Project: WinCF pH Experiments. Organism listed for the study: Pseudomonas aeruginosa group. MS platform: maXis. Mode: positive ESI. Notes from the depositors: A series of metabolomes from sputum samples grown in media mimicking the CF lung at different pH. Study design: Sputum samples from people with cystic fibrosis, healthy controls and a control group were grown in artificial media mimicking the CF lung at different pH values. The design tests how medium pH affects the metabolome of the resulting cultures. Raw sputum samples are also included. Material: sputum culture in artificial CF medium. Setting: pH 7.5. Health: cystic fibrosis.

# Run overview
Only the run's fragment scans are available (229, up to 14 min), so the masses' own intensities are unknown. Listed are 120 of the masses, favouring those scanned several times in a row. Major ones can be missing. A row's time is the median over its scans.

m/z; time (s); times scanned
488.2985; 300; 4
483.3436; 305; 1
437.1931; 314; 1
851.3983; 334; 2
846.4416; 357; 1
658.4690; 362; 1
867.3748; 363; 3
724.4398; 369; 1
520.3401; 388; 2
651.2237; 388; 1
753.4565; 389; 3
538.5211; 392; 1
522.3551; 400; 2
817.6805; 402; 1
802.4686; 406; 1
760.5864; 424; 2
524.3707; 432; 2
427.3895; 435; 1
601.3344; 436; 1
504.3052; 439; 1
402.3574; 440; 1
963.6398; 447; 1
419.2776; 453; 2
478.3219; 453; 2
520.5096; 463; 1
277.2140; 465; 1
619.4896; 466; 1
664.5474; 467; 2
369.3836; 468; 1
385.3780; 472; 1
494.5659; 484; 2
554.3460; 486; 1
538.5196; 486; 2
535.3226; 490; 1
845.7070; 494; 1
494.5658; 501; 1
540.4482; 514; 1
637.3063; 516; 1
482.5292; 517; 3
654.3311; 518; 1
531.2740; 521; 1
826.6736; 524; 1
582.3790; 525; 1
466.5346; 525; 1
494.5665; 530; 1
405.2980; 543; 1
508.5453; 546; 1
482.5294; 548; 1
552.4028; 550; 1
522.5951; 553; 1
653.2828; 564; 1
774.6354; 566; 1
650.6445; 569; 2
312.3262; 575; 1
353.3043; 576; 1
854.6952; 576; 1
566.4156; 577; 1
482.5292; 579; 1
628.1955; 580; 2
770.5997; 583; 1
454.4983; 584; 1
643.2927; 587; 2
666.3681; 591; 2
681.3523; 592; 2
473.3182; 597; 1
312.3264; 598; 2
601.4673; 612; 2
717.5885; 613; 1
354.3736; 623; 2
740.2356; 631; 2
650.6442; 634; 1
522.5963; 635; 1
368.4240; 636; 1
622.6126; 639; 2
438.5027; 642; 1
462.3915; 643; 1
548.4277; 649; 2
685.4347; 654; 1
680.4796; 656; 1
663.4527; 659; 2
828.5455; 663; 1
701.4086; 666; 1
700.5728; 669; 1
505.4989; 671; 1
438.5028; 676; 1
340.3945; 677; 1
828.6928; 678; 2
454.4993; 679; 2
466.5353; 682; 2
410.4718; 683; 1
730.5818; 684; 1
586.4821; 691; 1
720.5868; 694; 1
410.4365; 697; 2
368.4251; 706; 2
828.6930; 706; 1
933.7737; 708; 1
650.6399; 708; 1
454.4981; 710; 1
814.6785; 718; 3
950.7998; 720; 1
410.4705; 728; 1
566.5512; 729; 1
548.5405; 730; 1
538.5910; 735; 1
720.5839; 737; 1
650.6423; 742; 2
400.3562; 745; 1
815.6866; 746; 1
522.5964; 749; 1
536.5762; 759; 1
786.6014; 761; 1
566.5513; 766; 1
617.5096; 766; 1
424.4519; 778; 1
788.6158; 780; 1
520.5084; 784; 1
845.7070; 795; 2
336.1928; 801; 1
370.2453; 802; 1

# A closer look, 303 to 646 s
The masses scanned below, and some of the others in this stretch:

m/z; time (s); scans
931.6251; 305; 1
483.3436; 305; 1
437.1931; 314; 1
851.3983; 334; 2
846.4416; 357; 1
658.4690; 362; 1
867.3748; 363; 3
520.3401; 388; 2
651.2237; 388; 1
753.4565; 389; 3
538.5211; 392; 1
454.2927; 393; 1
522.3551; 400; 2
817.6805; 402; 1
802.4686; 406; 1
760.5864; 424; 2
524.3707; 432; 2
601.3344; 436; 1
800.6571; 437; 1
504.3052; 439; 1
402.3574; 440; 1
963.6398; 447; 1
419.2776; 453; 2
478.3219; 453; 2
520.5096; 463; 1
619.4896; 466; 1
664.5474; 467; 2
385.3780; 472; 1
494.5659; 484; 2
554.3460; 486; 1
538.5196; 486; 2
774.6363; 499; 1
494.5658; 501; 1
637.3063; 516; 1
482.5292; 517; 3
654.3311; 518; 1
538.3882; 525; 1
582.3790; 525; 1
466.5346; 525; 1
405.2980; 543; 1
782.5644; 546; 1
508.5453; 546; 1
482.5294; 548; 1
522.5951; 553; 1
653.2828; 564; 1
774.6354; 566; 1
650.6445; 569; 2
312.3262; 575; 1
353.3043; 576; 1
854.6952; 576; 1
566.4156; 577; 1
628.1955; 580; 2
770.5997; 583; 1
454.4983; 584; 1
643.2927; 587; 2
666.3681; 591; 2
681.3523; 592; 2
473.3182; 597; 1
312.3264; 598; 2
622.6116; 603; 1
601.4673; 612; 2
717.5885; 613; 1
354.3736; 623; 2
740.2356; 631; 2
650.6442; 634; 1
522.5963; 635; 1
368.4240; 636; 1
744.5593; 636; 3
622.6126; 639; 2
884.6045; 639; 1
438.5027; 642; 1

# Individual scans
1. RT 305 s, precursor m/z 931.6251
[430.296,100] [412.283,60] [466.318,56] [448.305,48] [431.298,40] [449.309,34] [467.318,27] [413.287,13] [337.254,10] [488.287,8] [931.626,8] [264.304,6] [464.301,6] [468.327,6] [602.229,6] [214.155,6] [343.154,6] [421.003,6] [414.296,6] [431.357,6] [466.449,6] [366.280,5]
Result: Ion formula C52H87N2O12+; adduct and structure open. Confidence 1.00. Likely class: Steroids and steroid derivatives.
Peak assignments:
- 337.254: C24H33O+
- 343.154: C20H23O5+
- 366.280: C25H36NO+
- 412.283: C26H38NO3+
- 430.296: C26H40NO4+
- 448.305: C26H42NO5+
- 449.309: C23H45O8+
- 464.301: C26H42NO6+
- 468.327: C33H42NO+
- 488.287: C24H42NO9+
- 931.626: precursor

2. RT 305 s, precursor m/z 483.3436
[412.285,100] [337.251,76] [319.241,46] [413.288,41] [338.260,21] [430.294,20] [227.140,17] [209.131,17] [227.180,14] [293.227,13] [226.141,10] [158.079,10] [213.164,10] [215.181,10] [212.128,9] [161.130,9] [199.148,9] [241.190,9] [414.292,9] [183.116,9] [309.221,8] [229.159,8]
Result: Tentative: glycocholic acid (C26H43NO6, [M+NH4]+), C12C(O)CC3CC(O)CCC3(C)C1CC(O)C1(C)C(C(C)CCC(=O)NCC(=O)O)CCC21, or a close isomer.
Peak assignments:
- 199.148: C15H19+
- 209.131: C16H17+
- 213.164: C16H21+
- 227.140: C11H19N2O3+
- 227.180: C17H23+
- 229.159: C16H21O+
- 241.190: C13H25N2O2+
- 319.241: C24H31+
- 337.251: C24H33O+
- 338.260: C24H34O+•
- 412.285: C26H38NO3+
- 430.294: C26H40NO4+

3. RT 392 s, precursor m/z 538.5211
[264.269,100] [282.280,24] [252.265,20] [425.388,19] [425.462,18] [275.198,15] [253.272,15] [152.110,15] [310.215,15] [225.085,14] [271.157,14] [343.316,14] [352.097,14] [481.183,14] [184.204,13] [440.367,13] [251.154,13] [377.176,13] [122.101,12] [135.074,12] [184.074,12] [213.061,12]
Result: ceramide; Cer 18:1;O2/16:0; C34H67NO3; [M+H]+.
Peak assignments:
- 264.269: C18H34N+
- 282.280: C18H36NO+

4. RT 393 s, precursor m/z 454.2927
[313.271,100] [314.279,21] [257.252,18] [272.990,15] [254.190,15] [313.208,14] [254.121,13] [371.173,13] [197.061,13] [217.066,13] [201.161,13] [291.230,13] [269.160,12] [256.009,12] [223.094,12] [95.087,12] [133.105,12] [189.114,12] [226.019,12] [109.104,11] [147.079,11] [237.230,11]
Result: LPE 16:0, C21H44NO7P, [M+H]+; lysophosphatidylethanolamine by its class-specific fragments.
Peak assignments:
- 189.114: C12H15NO+•
- 291.230: C19H31O2+

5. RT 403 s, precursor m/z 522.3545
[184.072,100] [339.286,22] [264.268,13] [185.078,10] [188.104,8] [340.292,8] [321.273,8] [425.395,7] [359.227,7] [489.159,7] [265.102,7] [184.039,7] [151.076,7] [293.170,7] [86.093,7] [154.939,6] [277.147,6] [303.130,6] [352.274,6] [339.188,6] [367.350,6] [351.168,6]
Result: Lipid: LPC 18:1 (C26H52NO7P, [M+H]+).
Peak assignments:
- 264.268: C18H34N+

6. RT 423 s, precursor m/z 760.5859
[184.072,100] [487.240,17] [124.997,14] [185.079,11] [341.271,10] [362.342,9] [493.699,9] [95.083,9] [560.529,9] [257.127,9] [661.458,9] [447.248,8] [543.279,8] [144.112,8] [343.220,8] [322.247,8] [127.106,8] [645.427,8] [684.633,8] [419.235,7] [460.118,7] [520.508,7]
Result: [M+H]+ of PC 34:1, C42H82NO8P (rule-based lipid annotation). Sum composition; the individual chains are not resolved.
Peak assignments:
- 362.342: C24H44NO+
- 447.248: C22H40O7P+
- 520.508: C34H66NO2+

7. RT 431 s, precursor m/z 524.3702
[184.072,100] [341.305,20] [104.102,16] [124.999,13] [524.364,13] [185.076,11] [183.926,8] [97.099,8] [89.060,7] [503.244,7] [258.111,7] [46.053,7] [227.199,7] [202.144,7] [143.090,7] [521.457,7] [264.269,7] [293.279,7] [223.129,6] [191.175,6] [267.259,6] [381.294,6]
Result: Ion formula C26H55NO7P+; adduct and structure open. Confidence 0.99. Likely class: Glycerophospholipids.
Peak assignments:
- 124.999: C2H6O4P+
- 202.144: C10H20NO3+
- 227.199: C14H27O2+
- 264.269: C18H34N+
- 341.305: C21H41O3+
- 524.364: precursor

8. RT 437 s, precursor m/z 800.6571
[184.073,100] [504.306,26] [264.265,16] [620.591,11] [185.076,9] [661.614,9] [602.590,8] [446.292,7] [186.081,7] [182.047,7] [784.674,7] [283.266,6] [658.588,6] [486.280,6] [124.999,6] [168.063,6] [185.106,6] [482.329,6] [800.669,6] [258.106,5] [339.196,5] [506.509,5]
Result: ether phosphatidylcholine; PC O-38:2; C46H90NO7P; [M+H]+.
Peak assignments:
- 124.999: C2H6O4P+
- 339.196: C22H27O3+
- 504.306: C25H47NO7P+
- 658.588: C39H81NO4P+
- 661.614: C43H81O4+

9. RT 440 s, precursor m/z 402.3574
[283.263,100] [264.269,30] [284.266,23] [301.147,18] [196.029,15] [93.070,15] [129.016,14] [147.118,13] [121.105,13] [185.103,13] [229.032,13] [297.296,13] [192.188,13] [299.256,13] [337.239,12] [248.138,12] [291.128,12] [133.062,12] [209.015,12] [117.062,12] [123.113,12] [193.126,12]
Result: Best ion formula, uncertain: C23H48NO4+. Some main peaks are unassigned, so the spectrum may be mixed.

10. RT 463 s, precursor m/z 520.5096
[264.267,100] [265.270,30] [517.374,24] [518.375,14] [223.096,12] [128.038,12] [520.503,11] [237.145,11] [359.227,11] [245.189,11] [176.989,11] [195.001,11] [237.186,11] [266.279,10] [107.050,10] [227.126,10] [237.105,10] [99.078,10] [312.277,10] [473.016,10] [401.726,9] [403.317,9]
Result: Lipid: Cer 18:1;O2/16:0 (C34H67NO3, [M+H-H2O]+).
Peak assignments:
- 237.186: C15H25O2+
- 245.189: C17H25O+
- 264.267: C18H34N+
- 520.503: precursor

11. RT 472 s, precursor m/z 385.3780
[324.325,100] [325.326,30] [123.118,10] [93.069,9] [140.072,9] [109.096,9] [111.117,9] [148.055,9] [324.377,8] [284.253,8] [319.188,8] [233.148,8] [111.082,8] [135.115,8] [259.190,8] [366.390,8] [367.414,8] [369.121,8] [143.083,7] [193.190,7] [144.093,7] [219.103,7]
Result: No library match. Formula: undetermined. Small ions: 123.118 C9H15+, 111.117 C8H15+.

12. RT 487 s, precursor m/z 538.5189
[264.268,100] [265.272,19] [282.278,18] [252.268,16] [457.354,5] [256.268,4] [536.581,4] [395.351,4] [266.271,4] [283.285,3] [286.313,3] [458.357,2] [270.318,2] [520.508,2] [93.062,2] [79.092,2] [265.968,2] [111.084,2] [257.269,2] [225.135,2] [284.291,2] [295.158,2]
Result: Cer 18:1;O2/16:0, C34H67NO3, [M+H]+; ceramide by its class-specific fragments. Double-bond positions are not determined.
Peak assignments:
- 252.268: C17H34N+
- 264.268: C18H34N+
- 282.278: C18H36NO+

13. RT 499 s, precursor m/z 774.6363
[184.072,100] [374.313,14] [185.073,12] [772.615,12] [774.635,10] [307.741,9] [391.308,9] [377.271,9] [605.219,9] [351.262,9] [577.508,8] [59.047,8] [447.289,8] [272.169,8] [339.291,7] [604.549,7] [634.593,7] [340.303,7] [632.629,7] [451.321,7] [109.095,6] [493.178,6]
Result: Lipid: PC O-36:1 (C44H88NO7P, [M+H]+).
Peak assignments:
- 447.289: C23H44O6P+
- 634.593: C37H81NO4P+
- 774.635: precursor

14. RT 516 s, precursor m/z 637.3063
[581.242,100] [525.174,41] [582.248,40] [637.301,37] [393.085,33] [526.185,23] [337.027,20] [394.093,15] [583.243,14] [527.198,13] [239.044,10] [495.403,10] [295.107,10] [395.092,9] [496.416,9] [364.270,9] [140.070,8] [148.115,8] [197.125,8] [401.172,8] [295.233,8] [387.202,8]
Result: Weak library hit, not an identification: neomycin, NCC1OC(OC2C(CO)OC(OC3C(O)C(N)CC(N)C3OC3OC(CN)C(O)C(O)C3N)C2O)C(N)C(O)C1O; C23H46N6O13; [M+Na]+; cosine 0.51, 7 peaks. Formula: undetermined. Losses from the precursor: C4H8 to 581.242.

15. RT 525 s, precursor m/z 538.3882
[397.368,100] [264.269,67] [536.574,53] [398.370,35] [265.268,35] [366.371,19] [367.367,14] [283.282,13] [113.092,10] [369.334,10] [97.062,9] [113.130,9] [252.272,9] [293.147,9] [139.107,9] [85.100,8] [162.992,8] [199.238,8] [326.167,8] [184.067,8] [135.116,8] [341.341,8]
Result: [M+H]+ of LPE 22:0, C27H56NO7P (rule-based lipid annotation). Branching and the place of the chain on the backbone are not determined.
Peak assignments:
- 135.116: C10H15+
- 264.269: C18H34N+
- 341.341: C22H45O2+
- 366.371: C24H48NO+
- 369.334: C23H45O3+
- 397.368: C25H49O3+

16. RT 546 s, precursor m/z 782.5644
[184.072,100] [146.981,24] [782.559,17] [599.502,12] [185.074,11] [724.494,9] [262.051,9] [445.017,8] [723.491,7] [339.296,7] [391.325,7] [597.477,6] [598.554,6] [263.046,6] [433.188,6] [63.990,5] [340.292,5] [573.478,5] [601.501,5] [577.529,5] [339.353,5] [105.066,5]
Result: Best ion formula, uncertain: C42H82NNaO8P+. Confidence 0.87.
Peak assignments:
- 146.981: C2H5NaO4P+
- 723.491: C39H73NaO8P+

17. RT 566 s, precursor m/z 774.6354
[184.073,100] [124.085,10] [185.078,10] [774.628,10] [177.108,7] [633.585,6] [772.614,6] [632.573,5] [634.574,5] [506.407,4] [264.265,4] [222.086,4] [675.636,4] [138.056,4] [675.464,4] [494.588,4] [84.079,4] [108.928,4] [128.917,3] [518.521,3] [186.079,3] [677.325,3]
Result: Lipid: PC O-36:1 (C44H88NO7P, [M+H]+).
Peak assignments:
- 632.573: C37H79NO4P+
- 634.574: C40H76NO4+
- 774.628: precursor

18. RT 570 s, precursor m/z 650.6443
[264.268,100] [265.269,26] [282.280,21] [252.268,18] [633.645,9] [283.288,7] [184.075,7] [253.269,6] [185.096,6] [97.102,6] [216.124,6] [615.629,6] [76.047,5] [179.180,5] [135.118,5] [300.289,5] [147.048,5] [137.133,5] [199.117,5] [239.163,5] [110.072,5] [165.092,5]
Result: ceramide; Cer 18:1;O2/24:0; C42H83NO3; [M+H]+. Double-bond positions are not determined.
Peak assignments:
- 97.102: C7H13+
- 135.118: C10H15+
- 137.133: C10H17+
- 239.163: C14H23O3+
- 252.268: C17H34N+
- 264.268: C18H34N+
- 282.280: C18H36NO+
- 300.289: C18H38NO2+

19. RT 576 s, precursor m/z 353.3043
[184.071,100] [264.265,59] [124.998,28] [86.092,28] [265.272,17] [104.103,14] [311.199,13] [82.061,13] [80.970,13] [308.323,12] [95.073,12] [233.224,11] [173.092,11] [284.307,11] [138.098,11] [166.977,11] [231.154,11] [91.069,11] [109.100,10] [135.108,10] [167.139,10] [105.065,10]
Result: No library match. Formula: undetermined. Small ions: 105.065 C3H9N2O2+.

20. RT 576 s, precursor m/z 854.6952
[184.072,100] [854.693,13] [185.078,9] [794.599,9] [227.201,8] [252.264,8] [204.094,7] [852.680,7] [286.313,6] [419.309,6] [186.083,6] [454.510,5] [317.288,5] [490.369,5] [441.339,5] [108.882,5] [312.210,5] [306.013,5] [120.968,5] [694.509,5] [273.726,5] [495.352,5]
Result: Level 3: PC O-42:3 | C50H96NO7P | [M+H]+.
Peak assignments:
- 120.968: C2H2O4P+
- 227.201: C14H27O2+
- 854.693: precursor

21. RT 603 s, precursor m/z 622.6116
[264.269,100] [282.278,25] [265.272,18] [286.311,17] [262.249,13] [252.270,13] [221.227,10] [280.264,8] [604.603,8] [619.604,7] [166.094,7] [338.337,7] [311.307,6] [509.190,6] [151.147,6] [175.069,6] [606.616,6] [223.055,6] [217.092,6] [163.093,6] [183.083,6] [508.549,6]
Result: ceramide; Cer 18:1;O2/22:0; C40H79NO3; [M+H]+.
Peak assignments:
- 151.147: C11H19+
- 221.227: C16H29+
- 264.269: C18H34N+
- 280.264: C18H34NO+
- 282.278: C18H36NO+
- 286.311: C18H40NO+
- 604.603: C40H78NO2+

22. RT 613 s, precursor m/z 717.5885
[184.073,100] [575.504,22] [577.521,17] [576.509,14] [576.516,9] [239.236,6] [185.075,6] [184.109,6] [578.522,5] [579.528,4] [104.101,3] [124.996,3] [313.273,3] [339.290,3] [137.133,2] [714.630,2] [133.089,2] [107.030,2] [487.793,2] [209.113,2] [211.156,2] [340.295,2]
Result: Fragments are those of a sphingomyelin. Mass fits SM 35:1;O2, C40H81N2O6P, as [M+H]+.
Peak assignments:
- 184.109: C6H19NO3P+
- 239.236: C16H31O+
- 576.509: C33H71NO4P+

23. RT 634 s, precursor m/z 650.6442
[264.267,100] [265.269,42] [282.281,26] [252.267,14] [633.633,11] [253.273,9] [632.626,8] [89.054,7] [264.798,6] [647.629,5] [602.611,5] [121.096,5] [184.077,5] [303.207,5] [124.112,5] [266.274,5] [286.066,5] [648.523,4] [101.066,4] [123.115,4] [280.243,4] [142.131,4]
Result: [M+H]+ of Cer 18:1;O2/24:0, C42H83NO3 (rule-based lipid annotation). Double-bond positions are not determined.
Peak assignments:
- 124.112: C8H14N+
- 252.267: C17H34N+
- 264.267: C18H34N+

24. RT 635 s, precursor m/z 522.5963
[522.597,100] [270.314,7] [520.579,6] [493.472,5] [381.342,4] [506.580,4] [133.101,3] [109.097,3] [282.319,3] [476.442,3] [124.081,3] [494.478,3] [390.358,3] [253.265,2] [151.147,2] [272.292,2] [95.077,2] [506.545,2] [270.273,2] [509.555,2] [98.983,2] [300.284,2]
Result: Best ion formula, uncertain: C36H76N+.

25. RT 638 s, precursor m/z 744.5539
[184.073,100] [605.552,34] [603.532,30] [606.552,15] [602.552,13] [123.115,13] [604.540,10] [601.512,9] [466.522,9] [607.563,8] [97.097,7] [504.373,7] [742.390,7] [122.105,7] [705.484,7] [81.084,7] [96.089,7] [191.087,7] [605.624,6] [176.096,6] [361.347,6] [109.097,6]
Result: Ion formula C41H79NO8P+; adduct and structure open. Confidence 0.99. Likely class: Glycerophospholipids.
Peak assignments:
- 361.347: C25H45O+
- 602.552: C39H72NO3+
- 603.532: C39H71O4+
- 604.540: C35H75NO4P+
- 605.552: C39H73O4+
- 607.563: C39H75O4+

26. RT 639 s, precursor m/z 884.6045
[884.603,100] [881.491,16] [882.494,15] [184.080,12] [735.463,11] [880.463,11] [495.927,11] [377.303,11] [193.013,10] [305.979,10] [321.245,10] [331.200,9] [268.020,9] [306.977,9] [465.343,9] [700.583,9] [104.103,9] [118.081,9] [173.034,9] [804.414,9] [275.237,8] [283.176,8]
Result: Ion formula C46H87NNaO13+; adduct and structure open. This ion alone may not settle the call.

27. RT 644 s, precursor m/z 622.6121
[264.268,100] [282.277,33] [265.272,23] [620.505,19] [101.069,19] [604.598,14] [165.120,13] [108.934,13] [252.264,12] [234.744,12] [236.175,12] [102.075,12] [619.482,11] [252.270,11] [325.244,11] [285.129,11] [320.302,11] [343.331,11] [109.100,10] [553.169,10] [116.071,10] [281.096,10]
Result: ceramide; Cer 18:1;O2/22:0; C40H79NO3; [M+H]+.
Peak assignments:
- 109.100: C8H13+
- 116.071: C5H10NO2+
- 252.270: C17H34N+
- 264.268: C18H34N+

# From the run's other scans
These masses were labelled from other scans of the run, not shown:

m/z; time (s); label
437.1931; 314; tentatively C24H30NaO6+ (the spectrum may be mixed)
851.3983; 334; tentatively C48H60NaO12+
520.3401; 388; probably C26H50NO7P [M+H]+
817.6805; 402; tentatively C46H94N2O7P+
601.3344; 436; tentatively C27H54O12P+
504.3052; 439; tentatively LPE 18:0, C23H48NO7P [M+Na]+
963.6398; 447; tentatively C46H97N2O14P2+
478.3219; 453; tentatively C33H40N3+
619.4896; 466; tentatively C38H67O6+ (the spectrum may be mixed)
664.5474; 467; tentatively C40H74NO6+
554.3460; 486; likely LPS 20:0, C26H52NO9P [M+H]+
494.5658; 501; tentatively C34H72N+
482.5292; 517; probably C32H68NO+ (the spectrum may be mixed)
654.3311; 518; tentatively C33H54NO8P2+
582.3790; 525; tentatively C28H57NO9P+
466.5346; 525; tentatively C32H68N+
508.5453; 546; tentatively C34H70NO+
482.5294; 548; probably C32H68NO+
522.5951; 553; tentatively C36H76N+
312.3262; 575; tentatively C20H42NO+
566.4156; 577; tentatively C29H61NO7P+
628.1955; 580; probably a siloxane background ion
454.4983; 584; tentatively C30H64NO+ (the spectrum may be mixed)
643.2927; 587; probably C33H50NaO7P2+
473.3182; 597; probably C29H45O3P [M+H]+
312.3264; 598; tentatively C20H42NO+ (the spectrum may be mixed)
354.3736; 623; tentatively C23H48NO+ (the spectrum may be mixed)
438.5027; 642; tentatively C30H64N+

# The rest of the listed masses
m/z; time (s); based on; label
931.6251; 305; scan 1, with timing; probably [2M+H]+ of the molecule that gives 483.3436 (tentatively glycocholic acid or an isomer)
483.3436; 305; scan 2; tentatively glycocholic acid or an isomer, C26H43NO6 [M+NH4]+
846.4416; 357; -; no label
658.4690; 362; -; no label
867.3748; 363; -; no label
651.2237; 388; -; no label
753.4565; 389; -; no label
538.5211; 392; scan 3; Cer 18:1;O2/16:0, C34H67NO3 [M+H]+
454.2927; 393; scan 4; LPE 16:0, C21H44NO7P [M+H]+
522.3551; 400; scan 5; LPC 18:1, C26H52NO7P [M+H]+
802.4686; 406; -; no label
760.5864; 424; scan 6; PC 34:1, C42H82NO8P [M+H]+
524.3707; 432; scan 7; C26H55NO7P+
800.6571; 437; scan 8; PC O-38:2, C46H90NO7P [M+H]+
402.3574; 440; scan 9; tentatively C23H48NO4+ (the spectrum may be mixed)
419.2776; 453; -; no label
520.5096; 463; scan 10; Cer 18:1;O2/16:0, C34H67NO3 [M+H-H2O]+
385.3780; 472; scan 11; no label
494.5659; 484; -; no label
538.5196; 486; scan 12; Cer 18:1;O2/16:0, C34H67NO3 [M+H]+
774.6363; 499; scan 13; PC O-36:1, C44H88NO7P [M+H]+
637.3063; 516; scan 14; no label
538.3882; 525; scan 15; LPE 22:0, C27H56NO7P [M+H]+
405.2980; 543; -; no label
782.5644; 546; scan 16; tentatively C42H82NNaO8P+
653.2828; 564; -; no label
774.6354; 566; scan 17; PC O-36:1, C44H88NO7P [M+H]+
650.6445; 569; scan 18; Cer 18:1;O2/24:0, C42H83NO3 [M+H]+
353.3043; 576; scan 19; no label
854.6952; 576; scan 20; PC O-42:3, C50H96NO7P [M+H]+
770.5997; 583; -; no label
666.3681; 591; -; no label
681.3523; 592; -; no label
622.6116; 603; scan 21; Cer 18:1;O2/22:0, C40H79NO3 [M+H]+
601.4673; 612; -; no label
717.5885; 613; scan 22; SM 35:1;O2, C40H81N2O6P [M+H]+
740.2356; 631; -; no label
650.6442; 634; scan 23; Cer 18:1;O2/24:0, C42H83NO3 [M+H]+
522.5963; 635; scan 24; tentatively C36H76N+
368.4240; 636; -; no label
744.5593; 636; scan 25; C41H79NO8P+
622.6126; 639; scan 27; Cer 18:1;O2/22:0, C40H79NO3 [M+H]+
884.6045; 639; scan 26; probably C46H87NNaO13+

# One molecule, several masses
- At 305 s, 2 masses probably come from one molecule, tentatively glycocholic acid or an isomer (C26H43NO6): 483.3436 [M+NH4]+ and 931.6251 [2M+H]+.